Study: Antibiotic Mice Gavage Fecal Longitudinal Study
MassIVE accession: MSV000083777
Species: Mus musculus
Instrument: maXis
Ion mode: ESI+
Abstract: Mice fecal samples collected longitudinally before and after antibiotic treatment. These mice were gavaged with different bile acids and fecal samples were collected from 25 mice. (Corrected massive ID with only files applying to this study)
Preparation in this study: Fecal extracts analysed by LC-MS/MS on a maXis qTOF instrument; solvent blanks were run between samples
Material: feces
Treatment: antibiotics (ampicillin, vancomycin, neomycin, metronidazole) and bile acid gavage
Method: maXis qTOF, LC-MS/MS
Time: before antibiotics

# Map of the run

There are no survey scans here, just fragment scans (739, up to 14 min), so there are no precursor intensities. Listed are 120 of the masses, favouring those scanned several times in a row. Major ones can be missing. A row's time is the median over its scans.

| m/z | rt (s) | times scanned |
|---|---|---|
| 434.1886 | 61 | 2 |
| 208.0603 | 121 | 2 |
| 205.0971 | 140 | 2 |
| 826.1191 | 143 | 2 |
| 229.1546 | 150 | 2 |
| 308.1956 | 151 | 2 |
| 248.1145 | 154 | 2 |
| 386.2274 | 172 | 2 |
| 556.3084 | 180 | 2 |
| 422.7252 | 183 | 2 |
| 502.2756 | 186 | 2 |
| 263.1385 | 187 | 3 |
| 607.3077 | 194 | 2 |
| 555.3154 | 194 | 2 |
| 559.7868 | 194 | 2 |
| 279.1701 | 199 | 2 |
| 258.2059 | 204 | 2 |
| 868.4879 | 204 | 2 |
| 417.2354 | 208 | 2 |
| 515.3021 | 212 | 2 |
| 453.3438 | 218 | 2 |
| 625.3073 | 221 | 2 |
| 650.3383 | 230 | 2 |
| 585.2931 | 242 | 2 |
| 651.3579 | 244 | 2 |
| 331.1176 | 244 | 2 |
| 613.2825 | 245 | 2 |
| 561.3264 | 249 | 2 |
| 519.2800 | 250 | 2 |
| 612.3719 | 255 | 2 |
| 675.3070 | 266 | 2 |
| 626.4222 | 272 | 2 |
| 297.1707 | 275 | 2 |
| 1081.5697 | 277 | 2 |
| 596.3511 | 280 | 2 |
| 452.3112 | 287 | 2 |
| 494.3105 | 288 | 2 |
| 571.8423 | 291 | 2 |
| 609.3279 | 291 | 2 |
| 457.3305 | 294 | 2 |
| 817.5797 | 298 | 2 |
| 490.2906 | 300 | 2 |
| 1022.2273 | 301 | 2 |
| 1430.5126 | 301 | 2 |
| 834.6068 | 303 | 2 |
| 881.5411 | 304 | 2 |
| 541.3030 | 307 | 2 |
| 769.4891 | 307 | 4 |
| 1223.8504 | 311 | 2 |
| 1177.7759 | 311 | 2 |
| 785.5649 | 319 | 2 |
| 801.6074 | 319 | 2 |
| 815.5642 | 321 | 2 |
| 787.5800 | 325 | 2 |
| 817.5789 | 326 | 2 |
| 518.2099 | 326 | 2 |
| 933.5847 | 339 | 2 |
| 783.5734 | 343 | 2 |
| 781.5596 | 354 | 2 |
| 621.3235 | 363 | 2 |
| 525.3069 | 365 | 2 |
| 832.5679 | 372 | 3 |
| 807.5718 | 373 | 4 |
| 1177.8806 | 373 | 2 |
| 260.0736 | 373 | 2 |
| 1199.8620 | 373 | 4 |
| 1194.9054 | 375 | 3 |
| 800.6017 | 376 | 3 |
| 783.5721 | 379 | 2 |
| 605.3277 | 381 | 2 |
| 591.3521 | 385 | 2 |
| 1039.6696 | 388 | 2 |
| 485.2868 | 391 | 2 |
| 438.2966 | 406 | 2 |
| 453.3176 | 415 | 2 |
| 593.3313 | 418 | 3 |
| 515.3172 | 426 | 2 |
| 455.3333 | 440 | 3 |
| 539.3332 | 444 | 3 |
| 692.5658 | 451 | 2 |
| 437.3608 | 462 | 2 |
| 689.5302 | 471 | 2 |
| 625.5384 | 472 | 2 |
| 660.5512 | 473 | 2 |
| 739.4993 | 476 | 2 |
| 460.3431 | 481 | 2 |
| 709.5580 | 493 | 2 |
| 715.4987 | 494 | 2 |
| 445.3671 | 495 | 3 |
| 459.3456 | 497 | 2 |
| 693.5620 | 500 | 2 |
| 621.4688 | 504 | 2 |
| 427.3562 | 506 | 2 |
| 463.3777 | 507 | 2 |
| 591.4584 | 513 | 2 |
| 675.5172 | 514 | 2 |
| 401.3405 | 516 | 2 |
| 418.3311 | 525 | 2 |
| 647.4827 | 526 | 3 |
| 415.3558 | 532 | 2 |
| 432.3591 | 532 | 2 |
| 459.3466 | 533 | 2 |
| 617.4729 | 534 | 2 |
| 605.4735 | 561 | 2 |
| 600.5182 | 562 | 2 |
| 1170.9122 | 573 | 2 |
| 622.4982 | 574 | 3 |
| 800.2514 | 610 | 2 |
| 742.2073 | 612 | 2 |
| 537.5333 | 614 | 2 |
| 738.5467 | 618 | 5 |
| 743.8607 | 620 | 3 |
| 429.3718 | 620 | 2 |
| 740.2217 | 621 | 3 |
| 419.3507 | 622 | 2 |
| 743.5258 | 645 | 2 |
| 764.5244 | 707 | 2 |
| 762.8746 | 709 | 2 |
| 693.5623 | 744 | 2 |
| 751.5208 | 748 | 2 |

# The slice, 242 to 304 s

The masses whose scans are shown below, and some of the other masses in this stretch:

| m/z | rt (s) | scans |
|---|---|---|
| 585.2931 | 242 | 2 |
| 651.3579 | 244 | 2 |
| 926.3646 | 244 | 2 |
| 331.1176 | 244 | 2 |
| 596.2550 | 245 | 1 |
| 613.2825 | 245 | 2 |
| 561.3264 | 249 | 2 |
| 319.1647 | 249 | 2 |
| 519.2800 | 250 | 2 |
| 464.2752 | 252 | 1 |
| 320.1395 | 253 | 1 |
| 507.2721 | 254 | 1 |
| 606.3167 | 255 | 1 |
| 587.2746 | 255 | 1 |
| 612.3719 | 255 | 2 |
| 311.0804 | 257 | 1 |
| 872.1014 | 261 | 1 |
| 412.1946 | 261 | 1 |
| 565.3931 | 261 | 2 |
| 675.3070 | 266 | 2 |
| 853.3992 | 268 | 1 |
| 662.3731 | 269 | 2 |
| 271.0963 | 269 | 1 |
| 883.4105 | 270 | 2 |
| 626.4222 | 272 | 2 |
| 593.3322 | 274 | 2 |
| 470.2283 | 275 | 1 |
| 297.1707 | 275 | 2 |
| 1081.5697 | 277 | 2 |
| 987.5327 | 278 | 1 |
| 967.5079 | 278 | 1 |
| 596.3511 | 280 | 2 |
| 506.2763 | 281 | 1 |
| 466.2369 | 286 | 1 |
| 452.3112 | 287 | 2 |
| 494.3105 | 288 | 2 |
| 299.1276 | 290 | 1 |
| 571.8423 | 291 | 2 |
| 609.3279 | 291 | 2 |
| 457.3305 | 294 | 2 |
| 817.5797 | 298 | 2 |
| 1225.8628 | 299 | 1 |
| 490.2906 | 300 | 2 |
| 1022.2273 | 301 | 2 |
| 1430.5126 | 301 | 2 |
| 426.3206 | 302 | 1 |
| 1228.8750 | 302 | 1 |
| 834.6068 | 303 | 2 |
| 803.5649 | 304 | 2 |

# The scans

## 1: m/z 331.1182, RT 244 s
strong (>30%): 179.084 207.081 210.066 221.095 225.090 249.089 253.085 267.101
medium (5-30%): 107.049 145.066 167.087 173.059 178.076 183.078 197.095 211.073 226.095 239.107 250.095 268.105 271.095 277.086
Likely formula C18H18O6 ([M+H]+, ion C18H19O6+).
Assigned peaks:
- m/z 277.086 C18H13O3+ (3 H2O lost)
- m/z 271.095 C16H15O4+ (C2H4O2 lost)
- m/z 267.101 C17H15O3+ (CH2O2 + H2O lost)
- m/z 253.085 C16H13O3+ (C2H6O3 lost)
- m/z 239.107 C16H15O2+ (C2H4O4 lost)
- m/z 225.090 C15H13O2+ (C3H6O4 lost)
- m/z 221.095 C16H13O+ (C2H6O5 lost)
- m/z 207.081 C15H11O+ (C3H8O5 lost)
- m/z 173.059 C11H9O2+ (C7H10O4 lost)
- m/z 145.066 C10H9O+ (C8H10O5 lost)
- m/z 107.049 C7H7O+

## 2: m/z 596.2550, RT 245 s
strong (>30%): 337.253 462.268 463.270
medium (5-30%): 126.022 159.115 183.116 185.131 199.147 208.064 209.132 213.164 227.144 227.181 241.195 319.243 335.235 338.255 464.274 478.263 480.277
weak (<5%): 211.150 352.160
[M+H]+ of C26H45NO10S2; a weak lead is 3-Sulfocholyltaurine, CC(CCC(=O)NCCS(=O)(=O)O)C1CCC2C3C(O)CC4CC(OS(=O)(=O)O)CCC4(C)C3CC(O)C12C or something close to it.
Assigned peaks:
- m/z 337.253 C24H33O+
- m/z 335.235 C24H31O+
- m/z 319.243 C24H31+
- m/z 241.195 C18H25+
- m/z 227.144 C16H19O+
- m/z 213.164 C16H21+
- m/z 211.150 C13H23S+
- m/z 209.132 C16H17+
- m/z 208.064 C7H14NO4S+
- m/z 199.147 C15H19+
- m/z 185.131 C14H17+
- m/z 183.116 C14H15+
- m/z 126.022 C2H8NO3S+
Chance of each structure for C26H45NO10S2 [M+H]+:
- 3-Sulfocholyltaurine, CC(CCC(=O)NCCS(=O)(=O)O)C1CCC2C3C(O)CC4CC(OS(=O)(=O)O)CCC4(C)C3CC(O)C12C (40%)
- CC(CCC(=O)NCCS(=O)(=O)O)C1CCC2C3C(OS(=O)(=O)O)CC4CC(O)CCC4(C)C3CC(O)C12C (13%)
- CC(CCC(=O)NCCS(=O)(=O)O)C1CCC2C3C(OS(=O)(=O)O)C(O)C4CC(O)CCC4(C)C3CCC12C (6%)
- not listed (41%)

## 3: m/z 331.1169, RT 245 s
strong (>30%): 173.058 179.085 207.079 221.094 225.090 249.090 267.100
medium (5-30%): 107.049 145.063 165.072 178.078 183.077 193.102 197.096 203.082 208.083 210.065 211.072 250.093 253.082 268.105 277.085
Likely formula C18H18O6 ([M+H]+, ion C18H19O6+).
Assigned peaks:
- m/z 277.085 C18H13O3+ (3 H2O lost)
- m/z 267.100 C17H15O3+ (CH2O2 + H2O lost)
- m/z 249.090 C17H13O2+
- m/z 225.090 C15H13O2+ (C3H6O4 lost)
- m/z 197.096 C14H13O+ (C4H6O5 lost)
- m/z 193.102 C15H13+ (C3H6O6 lost)
- m/z 179.085 C14H11+ (C4H8O6 lost)
- m/z 178.078 C14H10+•
- m/z 107.049 C7H7O+

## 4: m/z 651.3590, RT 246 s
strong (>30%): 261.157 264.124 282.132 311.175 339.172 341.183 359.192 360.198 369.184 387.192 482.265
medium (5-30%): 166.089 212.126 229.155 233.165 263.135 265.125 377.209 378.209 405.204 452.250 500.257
Likely formula C32H50N4O10 ([M+H]+, ion C32H51N4O10+).
Assigned peaks:
- m/z 482.265 C29H38O6+•
- m/z 452.250 C20H38NO10+ (C12H13N3 lost)
- m/z 387.192 C21H27N2O5+
- m/z 377.209 C20H29N2O5+
- m/z 360.198 C12H30N3O9+
- m/z 341.183 C15H25N4O5+
- m/z 339.172 C20H23N2O3+
- m/z 311.175 C19H23N2O2+
- m/z 264.124 C14H18NO4+
- m/z 263.135 C9H19N4O5+
- m/z 233.165 C14H21N2O+
- m/z 229.155 C11H21N2O3+
- m/z 212.126 C9H16N4O2+•
Chance of each structure for C32H50N4O10 [M+H]+:
- CC(C)CC(NC(=O)C(Cc1ccccc1)NCC(=O)C(O)C(O)C(O)CO)C(=O)NC(CC(C)C)C(=O)N1CCCC1C(=O)O (in silico) (18%)
- not listed (82%)

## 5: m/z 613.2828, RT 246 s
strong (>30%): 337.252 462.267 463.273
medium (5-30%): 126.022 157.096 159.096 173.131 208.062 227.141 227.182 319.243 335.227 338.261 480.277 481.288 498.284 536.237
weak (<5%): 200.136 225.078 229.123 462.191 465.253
Elutes with scan 2, and the two masses fit one molecule, C26H45NO10S2, as [M+H]+ there and [M+NH4]+ here. [M+NH4]+ of C26H45NO10S2; a weak lead is 3-Sulfocholyltaurine, CC(CCC(=O)NCCS(=O)(=O)O)C1CCC2C3C(O)CC4CC(OS(=O)(=O)O)CCC4(C)C3CC(O)C12C or something close to it.
Assigned peaks:
- m/z 536.237 C24H42NO8S2+ (C2H7NO2 lost)
- m/z 465.253 C22H41O8S+ (C4H8N2O2S lost)
- m/z 463.273 C23H43O7S+ (C3H6N2O3S lost)
- m/z 338.261 C24H34O+•
- m/z 319.243 C24H31+
- m/z 229.123 C15H17O2+
- m/z 227.182 C14H27S+
- m/z 126.022 C2H8NO3S+
Chance of each structure for C26H45NO10S2 [M+NH4]+:
- 3-Sulfocholyltaurine, CC(CCC(=O)NCCS(=O)(=O)O)C1CCC2C3C(O)CC4CC(OS(=O)(=O)O)CCC4(C)C3CC(O)C12C (27%)
- CC(CCC(=O)NCCS(=O)(=O)O)C1CCC2C3C(OS(=O)(=O)O)CC4CC(O)CCC4(C)C3CC(O)C12C (14%)
- CC(CCC(=O)NCCS(=O)(=O)O)C1CCC2C3C(O)CC4CC(O)CCC4(C)C3CC(OS(=O)(=O)O)C12C (in silico) (3%)
- not listed (56%)

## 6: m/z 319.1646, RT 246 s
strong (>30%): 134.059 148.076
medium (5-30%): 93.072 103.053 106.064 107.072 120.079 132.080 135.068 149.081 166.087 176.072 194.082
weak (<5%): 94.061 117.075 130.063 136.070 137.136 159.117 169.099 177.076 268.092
Likely formula C17H22N2O4 ([M+H]+, ion C17H23N2O4+).
Assigned peaks:
- m/z 194.082 C10H12NO3+ (C7H11NO lost)
- m/z 148.076 C9H10NO+ (C8H13NO3 lost)
- m/z 135.068 C8H9NO+•
- m/z 134.059 C8H8NO+ (C9H15NO3 lost)
- m/z 107.072 C7H9N+•
- m/z 106.064 C7H8N+

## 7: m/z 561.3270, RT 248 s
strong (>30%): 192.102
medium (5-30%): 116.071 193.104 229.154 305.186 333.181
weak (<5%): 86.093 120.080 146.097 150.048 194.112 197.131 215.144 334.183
Tentative composition C29H45N4O7+.
Assigned peaks:
- m/z 333.181 C18H25N2O4+
- m/z 305.186 C17H25N2O3+
- m/z 229.154 C11H21N2O3+
- m/z 192.102 C11H14NO2+
- m/z 116.071 C5H10NO2+

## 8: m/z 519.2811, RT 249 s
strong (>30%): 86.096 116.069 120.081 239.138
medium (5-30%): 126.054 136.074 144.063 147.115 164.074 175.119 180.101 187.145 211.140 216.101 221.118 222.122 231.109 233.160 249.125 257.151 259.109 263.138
By mass alone: 120.081 C8H10N+, 86.096 C5H12N+. Commonly read as 120.081 (phenylalanine immonium), 86.096 (leucine or isoleucine immonium), though other structures fit. Formula: undetermined. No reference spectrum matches.

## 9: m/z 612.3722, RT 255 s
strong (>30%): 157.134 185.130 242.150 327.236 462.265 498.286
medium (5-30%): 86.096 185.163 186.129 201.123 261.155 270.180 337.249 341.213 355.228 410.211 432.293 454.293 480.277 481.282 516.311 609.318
By mass alone: 157.134 C8H17N2O+, 86.096 C5H12N+. Formula: undetermined. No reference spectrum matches.

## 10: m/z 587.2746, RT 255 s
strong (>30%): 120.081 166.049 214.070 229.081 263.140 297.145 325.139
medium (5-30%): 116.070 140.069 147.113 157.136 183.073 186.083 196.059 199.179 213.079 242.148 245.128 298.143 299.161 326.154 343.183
By mass alone: 147.113 C6H15N2O2+, 120.081 C8H10N+, 116.070 C5H10NO2+. Commonly read as 120.081 (phenylalanine immonium), though other structures fit. Formula: undetermined. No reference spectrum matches.

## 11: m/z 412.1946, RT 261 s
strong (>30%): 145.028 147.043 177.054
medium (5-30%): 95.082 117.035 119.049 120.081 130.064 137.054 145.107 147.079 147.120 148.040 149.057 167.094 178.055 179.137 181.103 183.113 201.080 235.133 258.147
Tentative composition C20H30NO8+.
Assigned peaks:
- m/z 235.133 C14H19O3+ (C6H11NO5 lost)
- m/z 177.054 C10H9O3+
- m/z 145.028 C9H5O2+
- m/z 119.049 C8H7O+

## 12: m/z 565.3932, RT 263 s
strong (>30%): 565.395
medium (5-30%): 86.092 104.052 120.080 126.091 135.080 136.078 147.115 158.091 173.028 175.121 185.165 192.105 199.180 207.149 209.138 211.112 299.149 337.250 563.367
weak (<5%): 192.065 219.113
By mass alone: 126.091 C7H12NO+, 120.080 C8H10N+. Commonly read as 120.080 (phenylalanine immonium), though other structures fit. Formula: undetermined. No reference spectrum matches.

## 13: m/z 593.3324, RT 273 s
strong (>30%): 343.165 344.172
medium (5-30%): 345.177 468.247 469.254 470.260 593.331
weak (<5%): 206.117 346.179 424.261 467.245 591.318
Likely formula C33H44N4O6 ([M+H]+, ion C33H45N4O6+).
Assigned peaks:
- m/z 593.331 C33H45N4O6+ (precursor)
- m/z 468.247 C26H34N3O5+ (C7H11NO lost)
- m/z 344.172 C19H24N2O4+•
- m/z 343.165 C19H23N2O4+
- m/z 206.117 C12H16NO2+
Chance of each structure for C33H44N4O6 [M+H]+:
- CCC1=C(C)C(=O)NC1CC1=NC(=Cc2[nH]c(CC3NC(=O)C(CC)C3C)c(C)c2CCC(=O)O)C(CCC(=O)O)=C1C (in silico) (12%)
- CCC=C(C)C(Cc1[nH]c(C=C2N=C(CC3NC(=O)C(C)=C3CC)C(C)=C2CCC(=O)O)c(CCC(=O)O)c1C)NC=O (4%)
- not listed (84%)

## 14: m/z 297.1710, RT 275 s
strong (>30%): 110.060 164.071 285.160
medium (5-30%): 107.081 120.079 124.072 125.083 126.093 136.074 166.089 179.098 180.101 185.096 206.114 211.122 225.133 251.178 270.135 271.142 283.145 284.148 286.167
By mass alone: 110.060 C6H8NO+. Formula: undetermined. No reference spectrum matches.

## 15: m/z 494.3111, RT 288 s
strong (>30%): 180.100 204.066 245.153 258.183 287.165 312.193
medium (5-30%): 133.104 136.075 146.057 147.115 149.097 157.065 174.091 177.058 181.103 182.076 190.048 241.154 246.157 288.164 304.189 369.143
Tentative composition C27H44NO7+. This scan alone may not settle the call.
Assigned peaks:
- m/z 312.193 C17H28O5+•
- m/z 287.165 C18H23O3+
- m/z 245.153 C16H21O2+
- m/z 204.066 C11H10NO3+
- m/z 177.058 C13H7N+•
- m/z 174.091 C11H12NO+
- m/z 157.065 C11H9O+
- m/z 136.075 C8H10NO+

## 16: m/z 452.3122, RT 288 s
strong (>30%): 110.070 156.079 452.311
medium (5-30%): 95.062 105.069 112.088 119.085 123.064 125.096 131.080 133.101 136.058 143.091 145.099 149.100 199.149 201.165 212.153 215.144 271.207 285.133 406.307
Ion formula C24H42N3O5+; adduct and structure open. This scan alone may not settle the call.

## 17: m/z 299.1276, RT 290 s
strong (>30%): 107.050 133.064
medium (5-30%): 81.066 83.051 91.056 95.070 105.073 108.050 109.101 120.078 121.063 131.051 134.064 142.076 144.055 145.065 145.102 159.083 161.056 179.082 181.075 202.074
Ion formula C18H19O4+; adduct and structure open.
Assigned peaks:
- m/z 145.102 C11H13+ (C7H6O4 lost)
- m/z 145.065 C10H9O+ (C8H10O3 lost)
- m/z 133.064 C9H9O+ (C9H10O3 lost)
- m/z 109.101 C8H13+ (C10H6O4 lost)
- m/z 107.050 C7H7O+ (C11H12O3 lost)
Chance of each structure for C18H18O4 [M+H]+:
- Enterolactone, O=C1OCC(Cc2cccc(O)c2)C1Cc1cccc(O)c1 (7%)
- 3,4-bis[(4-hydroxyphenyl)methyl]oxolan-2-one, O=C1OCC(Cc2ccc(O)cc2)C1Cc1ccc(O)cc1 (3%)
- not listed (90%)

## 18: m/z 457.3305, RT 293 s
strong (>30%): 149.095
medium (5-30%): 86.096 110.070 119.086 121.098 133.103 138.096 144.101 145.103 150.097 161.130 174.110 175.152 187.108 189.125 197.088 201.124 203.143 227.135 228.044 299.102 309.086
Ion formula C29H45O4+; adduct and structure open.
Assigned peaks:
- m/z 203.143 C14H19O+
- m/z 149.095 C10H13O+
- m/z 119.086 C9H11+

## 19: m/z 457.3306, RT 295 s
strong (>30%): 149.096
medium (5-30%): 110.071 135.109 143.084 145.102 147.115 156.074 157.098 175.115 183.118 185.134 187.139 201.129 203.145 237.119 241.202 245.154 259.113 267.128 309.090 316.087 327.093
Ion formula C29H45O4+; adduct and structure open.
Assigned peaks:
- m/z 245.154 C16H21O2+
- m/z 183.118 C14H15+
- m/z 149.096 C10H13O+

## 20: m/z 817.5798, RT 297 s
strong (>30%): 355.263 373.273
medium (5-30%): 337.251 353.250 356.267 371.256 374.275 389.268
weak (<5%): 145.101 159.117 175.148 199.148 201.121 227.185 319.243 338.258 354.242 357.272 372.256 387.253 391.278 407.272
Ion formula C48H81O10+; adduct and structure open.
Assigned peaks:
- m/z 389.268 C24H37O4+
- m/z 373.273 C24H37O3+
- m/z 355.263 C24H35O2+
- m/z 337.251 C24H33O+
- m/z 159.117 C12H15+

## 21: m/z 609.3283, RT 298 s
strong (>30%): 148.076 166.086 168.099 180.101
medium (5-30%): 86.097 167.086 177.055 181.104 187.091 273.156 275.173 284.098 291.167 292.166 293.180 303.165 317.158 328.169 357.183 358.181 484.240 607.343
Likely formula C33H44N4O7 ([M+H]+, ion C33H45N4O7+). Likely class: Tetrapyrroles and derivatives. This scan alone may not settle the call.
Assigned peaks:
- m/z 358.181 C24H24NO2+
- m/z 328.169 C23H22NO+
- m/z 303.165 C12H23N4O5+
- m/z 293.180 C11H25N4O5+
- m/z 292.166 C15H22N3O3+
- m/z 291.167 C11H23N4O5+
- m/z 273.156 C11H21N4O4+
- m/z 180.101 C10H14NO2+
- m/z 177.055 C10H9O3+
- m/z 167.086 C13H11+
- m/z 166.086 C9H12NO2+
- m/z 148.076 C9H10NO+
- m/z 86.097 C5H12N+

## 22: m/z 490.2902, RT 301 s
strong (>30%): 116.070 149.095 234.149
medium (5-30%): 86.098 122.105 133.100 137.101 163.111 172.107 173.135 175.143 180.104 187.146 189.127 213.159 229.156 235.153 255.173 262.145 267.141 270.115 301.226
By mass alone: 172.107 C7H14N3O2+, 133.100 C10H13+, 116.070 C5H10NO2+. Formula: undetermined. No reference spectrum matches.

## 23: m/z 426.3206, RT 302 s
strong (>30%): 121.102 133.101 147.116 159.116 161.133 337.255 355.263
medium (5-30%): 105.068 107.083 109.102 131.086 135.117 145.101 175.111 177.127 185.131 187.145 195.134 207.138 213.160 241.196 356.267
Tentatively Muricholic acid, CC(CCC(=O)O)C1CCC2C3C(O)C(O)C4CC(O)CCC4(C)C3CCC12C (C24H40O5, [M+NH4]+). Likely class: Steroids and steroid derivatives.
Assigned peaks:
- m/z 355.263 C24H35O2+
- m/z 207.138 C13H19O2+
- m/z 177.127 C12H17O+
- m/z 175.111 C12H15O+
- m/z 161.133 C12H17+
- m/z 159.116 C12H15+
- m/z 147.116 C11H15+
- m/z 145.101 C11H13+
- m/z 135.117 C10H15+
- m/z 133.101 C10H13+
- m/z 131.086 C10H11+
- m/z 121.102 C9H13+
- m/z 109.102 C8H13+
Chance of each structure for C24H40O5 [M+NH4]+:
- Muricholic acid, CC(CCC(=O)O)C1CCC2C3C(O)C(O)C4CC(O)CCC4(C)C3CCC12C (69%)
- CC(CCC(=O)O)C1CCC2C3C(O)CC4CC(O)CCC4(C)C3C(O)CC12C (5%)
- not listed (26%)

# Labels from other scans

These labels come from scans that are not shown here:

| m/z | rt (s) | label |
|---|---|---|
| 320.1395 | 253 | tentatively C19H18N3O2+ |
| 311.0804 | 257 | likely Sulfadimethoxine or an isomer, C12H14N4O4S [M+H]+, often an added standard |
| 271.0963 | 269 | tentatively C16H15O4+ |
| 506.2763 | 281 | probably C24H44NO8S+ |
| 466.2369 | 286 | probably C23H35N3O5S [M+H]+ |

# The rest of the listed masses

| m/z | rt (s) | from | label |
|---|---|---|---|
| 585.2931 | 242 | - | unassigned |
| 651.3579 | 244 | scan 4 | probably C32H50N4O10 [M+H]+ |
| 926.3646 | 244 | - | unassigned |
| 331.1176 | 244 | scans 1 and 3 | probably C18H18O6 [M+H]+ |
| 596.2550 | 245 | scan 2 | tentatively 3-Sulfocholyltaurine or an isomer, C26H45NO10S2 [M+H]+ |
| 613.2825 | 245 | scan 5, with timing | probably [M+NH4]+ of the molecule that gives 596.2550 (tentatively 3-Sulfocholyltaurine or an isomer) |
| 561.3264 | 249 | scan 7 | tentatively C29H45N4O7+ |
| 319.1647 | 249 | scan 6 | probably C17H22N2O4 [M+H]+ |
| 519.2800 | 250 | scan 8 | unassigned |
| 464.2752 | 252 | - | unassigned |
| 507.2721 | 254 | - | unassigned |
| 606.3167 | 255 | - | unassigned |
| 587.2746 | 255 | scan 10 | unassigned |
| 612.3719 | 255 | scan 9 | unassigned |
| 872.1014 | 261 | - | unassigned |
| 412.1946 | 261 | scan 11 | tentatively C20H30NO8+ |
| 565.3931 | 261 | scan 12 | unassigned |
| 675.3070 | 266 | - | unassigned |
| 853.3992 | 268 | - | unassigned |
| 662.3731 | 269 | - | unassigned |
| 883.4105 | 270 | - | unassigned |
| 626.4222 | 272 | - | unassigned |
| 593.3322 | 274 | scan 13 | probably C33H44N4O6 [M+H]+ |
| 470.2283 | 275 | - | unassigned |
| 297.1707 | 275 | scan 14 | unassigned |
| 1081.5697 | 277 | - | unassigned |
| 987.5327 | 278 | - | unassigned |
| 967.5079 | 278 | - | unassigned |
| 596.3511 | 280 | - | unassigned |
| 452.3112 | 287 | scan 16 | probably C24H42N3O5+ |
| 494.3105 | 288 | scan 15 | tentatively C27H44NO7+ |
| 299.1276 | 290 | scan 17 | C18H19O4+ |
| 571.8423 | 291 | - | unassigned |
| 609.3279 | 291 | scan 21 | probably C33H44N4O7 [M+H]+ |
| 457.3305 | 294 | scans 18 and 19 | C29H45O4+ |
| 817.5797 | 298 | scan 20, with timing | probably [2M+H]+ of the molecule that gives 426.3206 (tentatively Muricholic acid) |
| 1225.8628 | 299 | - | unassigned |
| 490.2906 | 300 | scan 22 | unassigned |
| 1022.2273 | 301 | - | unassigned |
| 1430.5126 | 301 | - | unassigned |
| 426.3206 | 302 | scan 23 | tentatively Muricholic acid, C24H40O5 [M+NH4]+ |
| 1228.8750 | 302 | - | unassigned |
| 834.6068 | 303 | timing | probably [2M+NH4]+ of the molecule that gives 426.3206 (tentatively Muricholic acid) |
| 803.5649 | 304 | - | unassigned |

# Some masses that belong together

- At 245 s, 2 masses probably come from one molecule, tentatively 3-Sulfocholyltaurine or an isomer (C26H45NO10S2): 596.2550 [M+H]+ and 613.2825 [M+NH4]+.
- At 302 s, 3 masses probably come from one molecule, tentatively Muricholic acid (C24H40O5): 426.3206 [M+NH4]+, 817.5797 [2M+H]+ and 834.6068 [2M+NH4]+.